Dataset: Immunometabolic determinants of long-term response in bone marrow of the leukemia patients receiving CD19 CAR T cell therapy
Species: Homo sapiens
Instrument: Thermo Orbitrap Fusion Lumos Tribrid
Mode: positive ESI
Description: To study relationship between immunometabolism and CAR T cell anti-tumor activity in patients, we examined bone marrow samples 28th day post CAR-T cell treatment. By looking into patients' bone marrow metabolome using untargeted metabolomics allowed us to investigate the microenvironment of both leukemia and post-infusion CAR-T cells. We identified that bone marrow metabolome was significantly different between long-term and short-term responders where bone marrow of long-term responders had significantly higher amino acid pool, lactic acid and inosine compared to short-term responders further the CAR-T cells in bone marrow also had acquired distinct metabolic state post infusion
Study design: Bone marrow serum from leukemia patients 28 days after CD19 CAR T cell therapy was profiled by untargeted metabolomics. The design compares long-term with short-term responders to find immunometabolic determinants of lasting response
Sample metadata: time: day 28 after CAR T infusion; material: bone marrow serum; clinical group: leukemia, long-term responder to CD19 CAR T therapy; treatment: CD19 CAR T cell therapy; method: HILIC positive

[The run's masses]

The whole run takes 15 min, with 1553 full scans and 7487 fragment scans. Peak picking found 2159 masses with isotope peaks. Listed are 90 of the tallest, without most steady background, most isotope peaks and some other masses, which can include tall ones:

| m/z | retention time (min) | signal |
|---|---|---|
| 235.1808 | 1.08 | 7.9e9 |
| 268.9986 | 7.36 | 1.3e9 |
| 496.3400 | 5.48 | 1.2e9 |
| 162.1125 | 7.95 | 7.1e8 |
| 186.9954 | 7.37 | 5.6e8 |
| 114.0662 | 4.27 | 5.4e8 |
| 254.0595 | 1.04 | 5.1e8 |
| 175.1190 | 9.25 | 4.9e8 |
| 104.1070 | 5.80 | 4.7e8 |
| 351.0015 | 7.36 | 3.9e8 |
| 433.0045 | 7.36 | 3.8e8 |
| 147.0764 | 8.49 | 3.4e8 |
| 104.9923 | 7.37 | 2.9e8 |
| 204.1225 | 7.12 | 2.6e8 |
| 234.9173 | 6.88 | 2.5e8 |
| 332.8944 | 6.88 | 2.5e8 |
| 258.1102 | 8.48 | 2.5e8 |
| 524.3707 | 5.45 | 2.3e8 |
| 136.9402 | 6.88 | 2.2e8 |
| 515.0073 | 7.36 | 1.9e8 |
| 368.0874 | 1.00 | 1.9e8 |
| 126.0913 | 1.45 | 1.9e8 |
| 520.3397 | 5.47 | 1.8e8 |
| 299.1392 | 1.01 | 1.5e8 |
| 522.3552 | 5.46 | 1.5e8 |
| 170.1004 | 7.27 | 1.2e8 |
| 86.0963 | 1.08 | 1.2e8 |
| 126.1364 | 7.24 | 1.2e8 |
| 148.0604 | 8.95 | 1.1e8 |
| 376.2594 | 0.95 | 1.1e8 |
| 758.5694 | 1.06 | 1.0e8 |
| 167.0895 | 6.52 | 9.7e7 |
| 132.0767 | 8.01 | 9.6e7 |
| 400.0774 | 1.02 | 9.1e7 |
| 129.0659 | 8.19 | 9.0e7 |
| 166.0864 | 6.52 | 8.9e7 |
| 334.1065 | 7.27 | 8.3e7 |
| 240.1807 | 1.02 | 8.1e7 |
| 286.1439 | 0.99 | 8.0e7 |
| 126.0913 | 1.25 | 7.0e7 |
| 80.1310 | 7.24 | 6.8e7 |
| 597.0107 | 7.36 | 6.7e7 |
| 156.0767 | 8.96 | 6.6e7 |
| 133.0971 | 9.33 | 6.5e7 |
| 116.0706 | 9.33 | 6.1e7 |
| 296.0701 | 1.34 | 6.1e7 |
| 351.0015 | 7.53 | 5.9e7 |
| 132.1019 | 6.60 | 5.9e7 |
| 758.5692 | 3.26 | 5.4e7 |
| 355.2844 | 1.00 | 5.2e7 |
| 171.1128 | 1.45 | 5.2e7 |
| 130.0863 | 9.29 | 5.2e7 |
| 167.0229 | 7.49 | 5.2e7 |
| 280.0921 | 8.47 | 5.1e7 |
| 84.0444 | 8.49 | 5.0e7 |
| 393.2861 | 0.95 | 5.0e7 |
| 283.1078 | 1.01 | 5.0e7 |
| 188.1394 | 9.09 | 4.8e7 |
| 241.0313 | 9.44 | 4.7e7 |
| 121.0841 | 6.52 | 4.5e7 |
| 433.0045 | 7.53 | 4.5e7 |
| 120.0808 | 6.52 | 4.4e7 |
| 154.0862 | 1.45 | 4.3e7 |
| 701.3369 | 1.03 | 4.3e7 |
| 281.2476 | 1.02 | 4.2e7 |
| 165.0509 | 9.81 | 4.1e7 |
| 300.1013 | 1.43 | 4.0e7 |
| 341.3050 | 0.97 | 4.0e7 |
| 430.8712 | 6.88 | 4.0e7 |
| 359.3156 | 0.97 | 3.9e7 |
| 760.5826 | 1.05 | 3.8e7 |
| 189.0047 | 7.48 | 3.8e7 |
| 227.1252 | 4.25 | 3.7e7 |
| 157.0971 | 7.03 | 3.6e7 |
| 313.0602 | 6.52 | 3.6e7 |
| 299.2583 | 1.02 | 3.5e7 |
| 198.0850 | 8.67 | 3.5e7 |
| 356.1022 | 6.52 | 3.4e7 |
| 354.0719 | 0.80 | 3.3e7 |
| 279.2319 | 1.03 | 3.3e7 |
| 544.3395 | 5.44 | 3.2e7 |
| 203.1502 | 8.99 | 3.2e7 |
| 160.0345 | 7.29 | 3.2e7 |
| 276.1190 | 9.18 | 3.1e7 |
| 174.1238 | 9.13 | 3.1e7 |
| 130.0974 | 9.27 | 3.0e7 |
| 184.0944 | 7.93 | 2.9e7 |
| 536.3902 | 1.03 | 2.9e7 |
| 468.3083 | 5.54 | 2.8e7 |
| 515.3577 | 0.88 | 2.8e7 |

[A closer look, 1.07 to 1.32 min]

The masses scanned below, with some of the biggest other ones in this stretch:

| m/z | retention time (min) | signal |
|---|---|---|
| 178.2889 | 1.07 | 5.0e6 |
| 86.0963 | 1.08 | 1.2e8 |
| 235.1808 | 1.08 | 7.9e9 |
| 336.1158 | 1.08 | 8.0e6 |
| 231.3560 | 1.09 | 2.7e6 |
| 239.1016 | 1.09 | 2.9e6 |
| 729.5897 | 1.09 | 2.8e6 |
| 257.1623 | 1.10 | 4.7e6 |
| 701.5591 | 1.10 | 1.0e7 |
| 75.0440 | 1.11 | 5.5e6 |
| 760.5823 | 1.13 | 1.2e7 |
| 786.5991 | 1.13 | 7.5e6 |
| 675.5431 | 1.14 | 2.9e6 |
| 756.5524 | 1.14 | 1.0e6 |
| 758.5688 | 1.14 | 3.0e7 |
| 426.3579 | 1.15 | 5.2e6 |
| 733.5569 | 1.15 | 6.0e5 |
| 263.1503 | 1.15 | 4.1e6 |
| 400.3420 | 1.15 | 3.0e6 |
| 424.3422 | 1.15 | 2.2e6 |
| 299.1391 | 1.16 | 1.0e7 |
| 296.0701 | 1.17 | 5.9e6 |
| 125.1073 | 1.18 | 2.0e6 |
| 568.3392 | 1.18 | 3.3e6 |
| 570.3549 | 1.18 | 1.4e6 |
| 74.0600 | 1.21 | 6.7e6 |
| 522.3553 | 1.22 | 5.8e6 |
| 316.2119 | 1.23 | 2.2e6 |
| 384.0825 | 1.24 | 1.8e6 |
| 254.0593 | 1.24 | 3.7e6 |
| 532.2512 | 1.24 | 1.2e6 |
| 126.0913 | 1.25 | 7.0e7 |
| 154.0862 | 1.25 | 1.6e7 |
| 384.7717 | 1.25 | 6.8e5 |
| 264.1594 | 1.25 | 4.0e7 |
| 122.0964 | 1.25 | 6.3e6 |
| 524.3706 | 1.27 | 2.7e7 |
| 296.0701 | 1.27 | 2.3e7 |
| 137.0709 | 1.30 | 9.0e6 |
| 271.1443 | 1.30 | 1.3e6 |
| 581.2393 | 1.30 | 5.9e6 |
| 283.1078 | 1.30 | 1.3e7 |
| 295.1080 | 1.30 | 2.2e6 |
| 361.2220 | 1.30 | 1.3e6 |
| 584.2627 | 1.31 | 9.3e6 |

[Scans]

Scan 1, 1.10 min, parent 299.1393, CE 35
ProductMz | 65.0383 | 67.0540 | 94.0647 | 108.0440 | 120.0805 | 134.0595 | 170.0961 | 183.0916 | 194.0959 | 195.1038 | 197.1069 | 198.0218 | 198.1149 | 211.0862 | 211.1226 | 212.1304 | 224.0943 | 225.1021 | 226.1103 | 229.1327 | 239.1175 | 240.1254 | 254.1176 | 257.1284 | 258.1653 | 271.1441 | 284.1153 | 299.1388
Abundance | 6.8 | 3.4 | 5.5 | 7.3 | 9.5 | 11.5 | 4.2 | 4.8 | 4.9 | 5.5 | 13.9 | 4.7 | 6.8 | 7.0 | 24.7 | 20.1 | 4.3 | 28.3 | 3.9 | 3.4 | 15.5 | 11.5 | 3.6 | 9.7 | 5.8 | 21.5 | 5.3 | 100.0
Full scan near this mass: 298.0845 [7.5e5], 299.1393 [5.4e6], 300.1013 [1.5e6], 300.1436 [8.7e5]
C17H19N2O3+; most likely C17H18N2O3 as [M+H]+. No structure assigned. Estimated probability 0.77.
Peak formulas, by exact mass: 65.0383 C5H5+; 67.0540 C5H7+; 94.0647 C6H8N+; 108.0440 C6H6NO+; 120.0805 C8H10N+; 134.0595 C8H8NO+; 170.0961 C12H12N+; 183.0916 C12H11N2+; 194.0959 C14H12N+; 195.1038 C14H13N+•; 197.1069 C13H13N2+; 198.1149 C13H14N2+•; 211.0862 C13H11N2O+ (loss of C4H8O2); 211.1226 C14H15N2+ (loss of C3H4O3); 212.1304 C14H16N2+•; 224.0943 C14H12N2O+•; 225.1021 C14H13N2O+ (loss of C3H6O2); 226.1103 C14H14N2O+•; 229.1327 C14H17N2O+ (loss of C3H2O2); 239.1175 C15H15N2O+ (loss of C2H4O2); 240.1254 C15H16N2O+•; 254.1176 C16H16NO2+ (loss of CH3NO); 257.1284 C15H17N2O2+ (loss of C2H2O); 271.1441 C16H19N2O2+ (loss of CO); 284.1153 C16H16N2O3+•; 299.1388 C17H19N2O3+ precursor

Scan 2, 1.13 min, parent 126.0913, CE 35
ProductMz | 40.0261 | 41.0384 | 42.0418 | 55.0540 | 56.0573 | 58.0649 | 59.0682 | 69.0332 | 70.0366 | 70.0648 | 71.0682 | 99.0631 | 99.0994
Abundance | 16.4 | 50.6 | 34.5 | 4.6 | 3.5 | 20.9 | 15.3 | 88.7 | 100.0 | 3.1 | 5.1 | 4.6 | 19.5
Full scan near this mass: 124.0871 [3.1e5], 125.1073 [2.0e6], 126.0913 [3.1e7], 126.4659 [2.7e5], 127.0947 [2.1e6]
The ion is C7H12NO+. Possibly formed in the source. Some main peaks are unassigned, so the spectrum may be mixed.

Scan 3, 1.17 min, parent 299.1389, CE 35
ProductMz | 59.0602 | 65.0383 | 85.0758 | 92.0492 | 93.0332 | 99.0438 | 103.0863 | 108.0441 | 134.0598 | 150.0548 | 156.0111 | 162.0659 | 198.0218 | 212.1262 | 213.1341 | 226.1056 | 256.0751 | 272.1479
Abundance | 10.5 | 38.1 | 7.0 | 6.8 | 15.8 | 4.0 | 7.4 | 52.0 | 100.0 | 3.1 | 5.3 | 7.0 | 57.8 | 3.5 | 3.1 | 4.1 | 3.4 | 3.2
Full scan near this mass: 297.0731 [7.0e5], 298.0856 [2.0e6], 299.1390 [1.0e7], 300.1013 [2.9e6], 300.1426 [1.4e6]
Best ion formula, uncertain: C17H19N2O3+. This scan alone may not settle the call. Estimated probability 0.85.
Peak formulas, by exact mass: 59.0602 C2H7N2+; 65.0383 C5H5+; 85.0758 C4H9N2+; 92.0492 C6H6N+; 93.0332 C6H5O+; 99.0438 C5H7O2+; 103.0863 C4H11N2O+; 108.0441 C6H6NO+; 134.0598 C8H8NO+

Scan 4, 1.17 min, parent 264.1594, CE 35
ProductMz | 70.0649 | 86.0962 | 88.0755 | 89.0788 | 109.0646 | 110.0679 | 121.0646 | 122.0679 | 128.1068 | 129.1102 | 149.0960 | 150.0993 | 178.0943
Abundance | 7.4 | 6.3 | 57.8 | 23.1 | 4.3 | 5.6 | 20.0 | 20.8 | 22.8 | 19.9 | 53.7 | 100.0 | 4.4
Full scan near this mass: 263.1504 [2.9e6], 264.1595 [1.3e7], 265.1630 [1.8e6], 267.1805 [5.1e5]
C15H22NO3+; most likely C15H21NO3 as [M+H]+. No structure assigned. Some main peaks are unassigned, so the spectrum may be mixed.

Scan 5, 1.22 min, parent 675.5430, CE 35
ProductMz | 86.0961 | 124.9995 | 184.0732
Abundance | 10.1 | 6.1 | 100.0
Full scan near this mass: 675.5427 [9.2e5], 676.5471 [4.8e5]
SM 32:1;O2, C37H75N2O6P, [M+H]+; sphingomyelin by its class-specific fragments.
Peak formulas, by exact mass: 86.0961 C5H12N+; 124.9995 C2H6O4P+; 184.0732 C5H15NO4P+

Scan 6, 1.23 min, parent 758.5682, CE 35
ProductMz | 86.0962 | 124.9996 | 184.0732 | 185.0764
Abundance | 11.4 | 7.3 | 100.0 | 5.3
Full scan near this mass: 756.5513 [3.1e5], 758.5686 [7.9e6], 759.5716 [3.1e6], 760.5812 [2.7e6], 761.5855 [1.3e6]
phosphatidylcholine; PC 34:2; C42H80NO8P; [M+H]+.
Peak formulas, by exact mass: 86.0962 C5H12N+; 124.9996 C2H6O4P+; 184.0732 C5H15NO4P+

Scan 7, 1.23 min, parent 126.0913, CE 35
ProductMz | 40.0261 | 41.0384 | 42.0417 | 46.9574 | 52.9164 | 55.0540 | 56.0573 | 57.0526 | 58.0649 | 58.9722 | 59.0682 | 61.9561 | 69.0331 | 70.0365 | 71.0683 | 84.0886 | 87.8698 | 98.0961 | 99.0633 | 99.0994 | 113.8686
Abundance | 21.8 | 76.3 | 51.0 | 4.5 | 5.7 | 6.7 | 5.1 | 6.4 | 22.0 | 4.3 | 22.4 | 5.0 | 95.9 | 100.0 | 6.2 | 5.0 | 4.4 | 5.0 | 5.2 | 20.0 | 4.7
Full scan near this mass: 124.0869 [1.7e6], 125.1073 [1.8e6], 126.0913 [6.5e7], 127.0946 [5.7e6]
The ion is C7H12NO+. Possibly formed in the source. Some main peaks are unassigned, so the spectrum may be mixed.

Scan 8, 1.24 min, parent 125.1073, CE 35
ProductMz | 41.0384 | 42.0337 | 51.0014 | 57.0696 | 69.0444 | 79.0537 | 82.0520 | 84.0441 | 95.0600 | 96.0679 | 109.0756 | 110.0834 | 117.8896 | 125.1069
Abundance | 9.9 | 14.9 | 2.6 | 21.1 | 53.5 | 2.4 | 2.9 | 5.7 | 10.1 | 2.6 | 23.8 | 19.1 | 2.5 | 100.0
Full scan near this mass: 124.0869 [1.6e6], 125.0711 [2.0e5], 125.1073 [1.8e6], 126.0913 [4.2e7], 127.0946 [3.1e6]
The ion is C7H13N2+. Estimated probability 1.00.
Peak formulas, by exact mass: 41.0384 C3H5+ (loss of C4H8N2); 42.0337 C2H4N+ (loss of C5H9N); 57.0696 C4H9+ (loss of C3H4N2); 69.0444 C3H5N2+ (loss of C4H8); 79.0537 C6H7+ (loss of CH6N2); 95.0600 C5H7N2+ (loss of C2H6); 109.0756 C6H9N2+ (loss of CH4); 125.1069 C7H13N2+ precursor

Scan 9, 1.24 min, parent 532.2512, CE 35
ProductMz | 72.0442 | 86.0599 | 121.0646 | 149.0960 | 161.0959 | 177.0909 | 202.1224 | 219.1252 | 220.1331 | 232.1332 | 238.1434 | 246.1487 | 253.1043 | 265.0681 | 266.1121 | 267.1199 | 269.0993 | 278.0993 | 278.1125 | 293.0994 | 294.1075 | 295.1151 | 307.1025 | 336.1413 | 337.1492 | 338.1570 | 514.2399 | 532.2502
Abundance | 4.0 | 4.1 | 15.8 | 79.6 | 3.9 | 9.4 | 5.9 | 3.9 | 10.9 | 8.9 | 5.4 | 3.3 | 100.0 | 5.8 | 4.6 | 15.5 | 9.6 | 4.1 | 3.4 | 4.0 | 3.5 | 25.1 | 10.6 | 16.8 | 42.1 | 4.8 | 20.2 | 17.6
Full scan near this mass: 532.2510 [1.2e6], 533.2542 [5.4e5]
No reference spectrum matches. Ranked ion formulas (unconfirmed): C26H39NNaO9+, score 0.70. The first would be C26H39NO9 as [M+Na]+. Assuming C26H39NNaO9+: assigned ions: 514.2399 C26H37NNaO8+, 338.1570 C15H25NNaO6+, 336.1413 C15H23NNaO6+, 295.1151 C13H20NaO6+, 293.0994 C13H18NaO6+, 278.0993 C12H17NNaO5+, 269.0993 C11H18NaO6+, 267.1199 C12H20NaO5+, 265.0681 C11H14NaO6+, 253.1043 C11H18NaO5+, 238.1434 C13H20NO3+, 232.1332 C14H18NO2+, 220.1331 C13H18NO2+, 202.1224 C13H16NO+, 177.0909 C11H13O2+, 149.0960 C10H13O+, 121.0646 C8H9O+, 86.0599 C4H8NO+. Losses from the precursor: H2O to 514.2399.

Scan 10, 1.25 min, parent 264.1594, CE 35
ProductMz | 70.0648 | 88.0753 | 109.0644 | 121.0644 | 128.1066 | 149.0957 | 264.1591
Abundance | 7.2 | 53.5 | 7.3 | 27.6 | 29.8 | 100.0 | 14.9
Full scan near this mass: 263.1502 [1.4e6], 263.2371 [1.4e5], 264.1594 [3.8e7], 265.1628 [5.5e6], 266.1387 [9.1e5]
The ion is C15H22NO3+. Estimated probability 1.00.
Peak formulas, by exact mass: 70.0648 C4H8N+; 88.0753 C4H10NO+; 109.0644 C7H9O+; 121.0644 C8H9O+; 128.1066 C7H14NO+; 149.0957 C10H13O+; 264.1591 C15H22NO3+ precursor

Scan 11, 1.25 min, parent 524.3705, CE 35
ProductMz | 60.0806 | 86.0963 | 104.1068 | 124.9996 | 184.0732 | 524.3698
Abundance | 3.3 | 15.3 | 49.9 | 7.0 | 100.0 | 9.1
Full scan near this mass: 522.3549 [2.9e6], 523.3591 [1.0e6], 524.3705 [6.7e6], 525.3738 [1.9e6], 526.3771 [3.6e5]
Fragments are those of a lysophosphatidylcholine. Mass fits LPC 18:0, C26H54NO7P, as [M+H]+.
Peak formulas, by exact mass: 86.0963 C5H12N+; 104.1068 C5H14NO+; 124.9996 C2H6O4P+; 184.0732 C5H15NO4P+; 524.3698 C26H55NO7P+ precursor

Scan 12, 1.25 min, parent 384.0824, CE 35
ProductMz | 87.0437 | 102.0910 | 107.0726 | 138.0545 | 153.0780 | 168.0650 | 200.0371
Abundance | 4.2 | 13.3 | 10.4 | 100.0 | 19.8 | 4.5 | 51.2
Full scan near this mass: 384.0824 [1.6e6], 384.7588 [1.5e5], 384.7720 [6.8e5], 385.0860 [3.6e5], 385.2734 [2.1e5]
[M+H]+ of Pantoprazole (C16H15F2N3O4S); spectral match. COc1ccnc(CS(=O)c2nc3ccc(OC(F)F)cc3[nH]2)c1OC. Class: Organoheterocyclic compounds > Benzimidazoles.
Peak formulas, by exact mass: 107.0726 C7H9N+•; 138.0545 C7H8NO2+ (*c1nccc(OC)c1OC); 153.0780 C8H11NO2+•

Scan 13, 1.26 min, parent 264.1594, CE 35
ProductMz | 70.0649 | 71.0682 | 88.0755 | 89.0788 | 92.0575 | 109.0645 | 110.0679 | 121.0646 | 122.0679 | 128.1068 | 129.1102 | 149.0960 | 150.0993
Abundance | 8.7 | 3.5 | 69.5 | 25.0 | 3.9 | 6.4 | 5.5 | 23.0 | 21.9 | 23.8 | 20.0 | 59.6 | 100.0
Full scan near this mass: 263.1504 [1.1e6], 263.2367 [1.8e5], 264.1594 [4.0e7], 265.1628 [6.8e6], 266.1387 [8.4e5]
C15H22NO3+; most likely C15H21NO3 as [M+H]+. No structure assigned. Estimated probability 0.96.
Peak formulas, by exact mass: 70.0649 C4H8N+; 88.0755 C4H10NO+; 109.0645 C7H9O+; 121.0646 C8H9O+; 128.1068 C7H14NO+; 149.0960 C10H13O+
Candidates for C15H21NO3 [M+H]+, with the chance of each: 1-(4-methoxyphenyl)-2-methyl-2-morpholin-4-ylpropan-1-one, COc1ccc(C(=O)C(C)(C)N2CCOCC2)cc1: 0.27; 1-(3-methoxyphenyl)-2-methyl-2-morpholin-4-ylpropan-1-one, COc1cccc(C(=O)C(C)(C)N2CCOCC2)c1: 0.05; 2-(4-methoxyphenyl)-2-methyl-1-morpholin-4-ylpropan-1-one, COc1ccc(C(C)(C)C(=O)N2CCOCC2)cc1: 0.04; other: 0.64

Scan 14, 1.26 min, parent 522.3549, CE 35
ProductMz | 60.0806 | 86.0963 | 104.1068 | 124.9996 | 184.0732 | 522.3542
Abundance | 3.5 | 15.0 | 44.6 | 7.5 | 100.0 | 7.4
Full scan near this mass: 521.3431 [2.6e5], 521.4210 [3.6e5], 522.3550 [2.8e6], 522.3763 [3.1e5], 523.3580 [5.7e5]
LPC 18:1, C26H52NO7P, [M+H]+; lysophosphatidylcholine by its class-specific fragments.
Peak formulas, by exact mass: 86.0963 C5H12N+; 104.1068 C5H14NO+; 124.9996 C2H6O4P+; 184.0732 C5H15NO4P+; 522.3542 C26H53NO7P+ precursor

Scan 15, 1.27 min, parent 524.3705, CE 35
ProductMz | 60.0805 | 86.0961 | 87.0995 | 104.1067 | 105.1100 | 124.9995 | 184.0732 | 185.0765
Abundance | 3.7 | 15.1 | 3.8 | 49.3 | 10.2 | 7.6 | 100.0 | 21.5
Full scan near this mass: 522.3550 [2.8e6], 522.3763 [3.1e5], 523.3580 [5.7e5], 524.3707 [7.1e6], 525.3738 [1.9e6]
Lipid: LPC 18:0 (C26H54NO7P, [M+H]+).
Peak formulas, by exact mass: 86.0961 C5H12N+; 104.1067 C5H14NO+; 124.9995 C2H6O4P+; 184.0732 C5H15NO4P+

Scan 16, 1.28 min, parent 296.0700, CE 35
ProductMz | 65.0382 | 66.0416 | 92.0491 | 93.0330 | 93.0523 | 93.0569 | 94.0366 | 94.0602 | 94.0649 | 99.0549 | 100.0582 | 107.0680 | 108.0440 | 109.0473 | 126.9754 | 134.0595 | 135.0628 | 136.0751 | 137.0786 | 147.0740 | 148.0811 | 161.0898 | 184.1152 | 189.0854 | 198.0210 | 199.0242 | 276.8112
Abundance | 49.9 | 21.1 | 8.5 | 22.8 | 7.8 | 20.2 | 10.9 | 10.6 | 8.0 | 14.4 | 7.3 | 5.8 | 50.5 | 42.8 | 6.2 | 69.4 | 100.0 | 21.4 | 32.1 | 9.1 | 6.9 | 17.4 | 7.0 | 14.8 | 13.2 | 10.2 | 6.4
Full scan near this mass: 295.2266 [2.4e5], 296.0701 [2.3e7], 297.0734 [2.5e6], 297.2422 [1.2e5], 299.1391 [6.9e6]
[M+H]+ of C12H13N3O4S: Acetyl-sulfamethoxazole, CC(=O)Nc1ccc(S(=O)(=O)Nc2cc(C)on2)cc1, or an isomer much like it. Estimated probability 0.99. Likely class: Benzene and substituted derivatives.
Peak formulas, by exact mass: 65.0382 C5H5+; 92.0491 C6H6N+; 93.0330 C6H5O+; 93.0569 C6H7N+•; 94.0649 C6H8N+; 99.0549 C4H7N2O+; 108.0440 C6H6NO+; 134.0595 C8H8NO+; 136.0751 C8H10NO+; 198.0210 C8H8NO3S+ (loss of C4H6N2O)
Candidates for C12H13N3O4S [M+H]+, with the chance of each: Acetyl-sulfamethoxazole, CC(=O)Nc1ccc(S(=O)(=O)Nc2cc(C)on2)cc1: 0.42; other: 0.58

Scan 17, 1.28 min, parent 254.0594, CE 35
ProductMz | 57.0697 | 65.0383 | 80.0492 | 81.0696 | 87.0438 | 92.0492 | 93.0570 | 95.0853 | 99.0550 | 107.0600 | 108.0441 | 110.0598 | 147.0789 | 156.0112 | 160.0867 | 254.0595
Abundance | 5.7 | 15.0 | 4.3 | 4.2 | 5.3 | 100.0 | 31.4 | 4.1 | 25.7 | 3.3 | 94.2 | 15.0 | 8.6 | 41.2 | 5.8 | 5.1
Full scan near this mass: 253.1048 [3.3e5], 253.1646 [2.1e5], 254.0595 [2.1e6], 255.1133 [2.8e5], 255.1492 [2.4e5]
C10H12N3O3S+; most likely C10H11N3O3S as [M+H]+. No structure assigned. Estimated probability 0.96.
Peak formulas, by exact mass: 57.0697 C4H9+; 65.0383 C5H5+; 80.0492 C5H6N+; 81.0696 C6H9+; 87.0438 C4H7O2+; 92.0492 C6H6N+; 93.0570 C6H7N+•; 95.0853 C7H11+; 99.0550 C4H7N2O+; 108.0441 C6H6NO+; 110.0598 C6H8NO+; 156.0112 C6H6NO2S+ (loss of C4H6N2O); 160.0867 C9H10N3+ (loss of CH2O3S); 254.0595 C10H12N3O3S+ precursor

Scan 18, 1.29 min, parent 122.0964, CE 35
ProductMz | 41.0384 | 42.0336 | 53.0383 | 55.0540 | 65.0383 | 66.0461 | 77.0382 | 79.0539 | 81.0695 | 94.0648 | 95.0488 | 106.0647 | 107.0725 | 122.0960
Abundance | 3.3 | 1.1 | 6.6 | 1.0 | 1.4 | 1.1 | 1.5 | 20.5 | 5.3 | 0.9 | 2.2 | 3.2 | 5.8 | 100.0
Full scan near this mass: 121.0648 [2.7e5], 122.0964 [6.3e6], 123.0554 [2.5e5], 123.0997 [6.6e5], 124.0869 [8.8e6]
C8H12N+; most likely C8H11N as [M+H]+. No structure assigned. Estimated probability 0.97.
Peak formulas, by exact mass: 41.0384 C3H5+ (loss of C5H7N); 42.0336 C2H4N+ (loss of C6H8); 53.0383 C4H5+ (loss of C4H7N); 55.0540 C4H7+ (loss of C4H5N); 65.0383 C5H5+ (loss of C3H7N); 77.0382 C6H5+ (loss of C2H7N); 79.0539 C6H7+ (loss of C2H5N); 81.0695 C6H9+ (loss of C2H3N); 94.0648 C6H8N+ (loss of C2H4); 106.0647 C7H8N+ (loss of CH4); 107.0725 C7H9N+•; 122.0960 C8H12N+ precursor
Candidates for C8H11N [M+H]+, with the chance of each: 2,4,6-Trimethylpyridine, Cc1cc(C)nc(C)c1: 0.37; 2,3,6-trimethylpyridine, Cc1ccc(C)c(C)n1: 0.15; other: 0.48

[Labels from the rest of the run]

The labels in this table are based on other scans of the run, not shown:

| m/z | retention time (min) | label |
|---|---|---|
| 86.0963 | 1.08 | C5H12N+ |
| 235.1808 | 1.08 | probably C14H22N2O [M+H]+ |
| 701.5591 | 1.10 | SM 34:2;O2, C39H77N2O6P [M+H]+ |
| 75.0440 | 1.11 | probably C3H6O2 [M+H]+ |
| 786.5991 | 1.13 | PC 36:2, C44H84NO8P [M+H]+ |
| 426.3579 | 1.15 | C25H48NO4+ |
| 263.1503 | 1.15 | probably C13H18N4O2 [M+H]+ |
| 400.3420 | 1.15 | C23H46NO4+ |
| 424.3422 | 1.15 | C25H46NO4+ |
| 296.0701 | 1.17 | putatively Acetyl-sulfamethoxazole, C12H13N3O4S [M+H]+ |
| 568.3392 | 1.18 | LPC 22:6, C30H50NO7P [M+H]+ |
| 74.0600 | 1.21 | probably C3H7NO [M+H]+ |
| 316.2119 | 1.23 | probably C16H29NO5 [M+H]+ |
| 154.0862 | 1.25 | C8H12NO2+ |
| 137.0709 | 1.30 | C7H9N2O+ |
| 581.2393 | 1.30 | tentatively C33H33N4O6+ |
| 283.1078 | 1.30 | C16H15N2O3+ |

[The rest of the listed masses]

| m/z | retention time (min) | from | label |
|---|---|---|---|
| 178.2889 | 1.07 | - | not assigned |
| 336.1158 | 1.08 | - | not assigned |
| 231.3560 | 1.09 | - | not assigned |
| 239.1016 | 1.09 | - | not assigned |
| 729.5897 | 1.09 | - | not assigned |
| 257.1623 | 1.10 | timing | probably [M+Na]+ of the molecule that gives 235.1808 (C14H22N2O) |
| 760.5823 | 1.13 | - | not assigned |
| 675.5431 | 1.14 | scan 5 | SM 32:1;O2, C37H75N2O6P [M+H]+ |
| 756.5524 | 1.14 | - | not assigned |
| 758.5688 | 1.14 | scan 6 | PC 34:2, C42H80NO8P [M+H]+ |
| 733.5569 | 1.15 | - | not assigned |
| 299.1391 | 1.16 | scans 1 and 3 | probably C17H18N2O3 [M+H]+ |
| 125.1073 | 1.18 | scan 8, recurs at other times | C7H13N2+ (perhaps background, or a peak's tail) |
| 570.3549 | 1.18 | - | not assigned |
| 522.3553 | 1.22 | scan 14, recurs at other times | LPC 18:1, C26H52NO7P [M+H]+ (perhaps background, or a peak's tail) |
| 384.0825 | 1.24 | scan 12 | putatively Pantoprazole, C16H15F2N3O4S [M+H]+ |
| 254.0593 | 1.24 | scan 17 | probably C10H11N3O3S [M+H]+ |
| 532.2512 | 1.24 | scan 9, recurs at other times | not assigned (perhaps background, or a peak's tail) |
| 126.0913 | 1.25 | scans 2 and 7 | probably C7H12NO+ (the spectrum may be mixed) |
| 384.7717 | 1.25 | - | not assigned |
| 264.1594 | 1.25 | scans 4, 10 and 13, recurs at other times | probably C15H21NO3 [M+H]+ (the spectrum may be mixed) (perhaps background, or a peak's tail) |
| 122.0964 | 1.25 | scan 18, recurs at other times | probably C8H11N [M+H]+ (perhaps background, or a peak's tail) |
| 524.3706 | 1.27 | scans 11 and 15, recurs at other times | LPC 18:0, C26H54NO7P [M+H]+ (perhaps background, or a peak's tail) |
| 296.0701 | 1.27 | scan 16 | Acetyl-sulfamethoxazole or an isomer, C12H13N3O4S [M+H]+ |
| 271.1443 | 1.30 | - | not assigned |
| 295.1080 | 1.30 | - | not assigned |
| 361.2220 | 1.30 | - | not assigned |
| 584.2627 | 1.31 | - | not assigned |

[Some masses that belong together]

- At 1.08 min, 2 masses probably come from one molecule, C14H22N2O: 235.1808 [M+H]+ and 257.1623 [M+Na]+.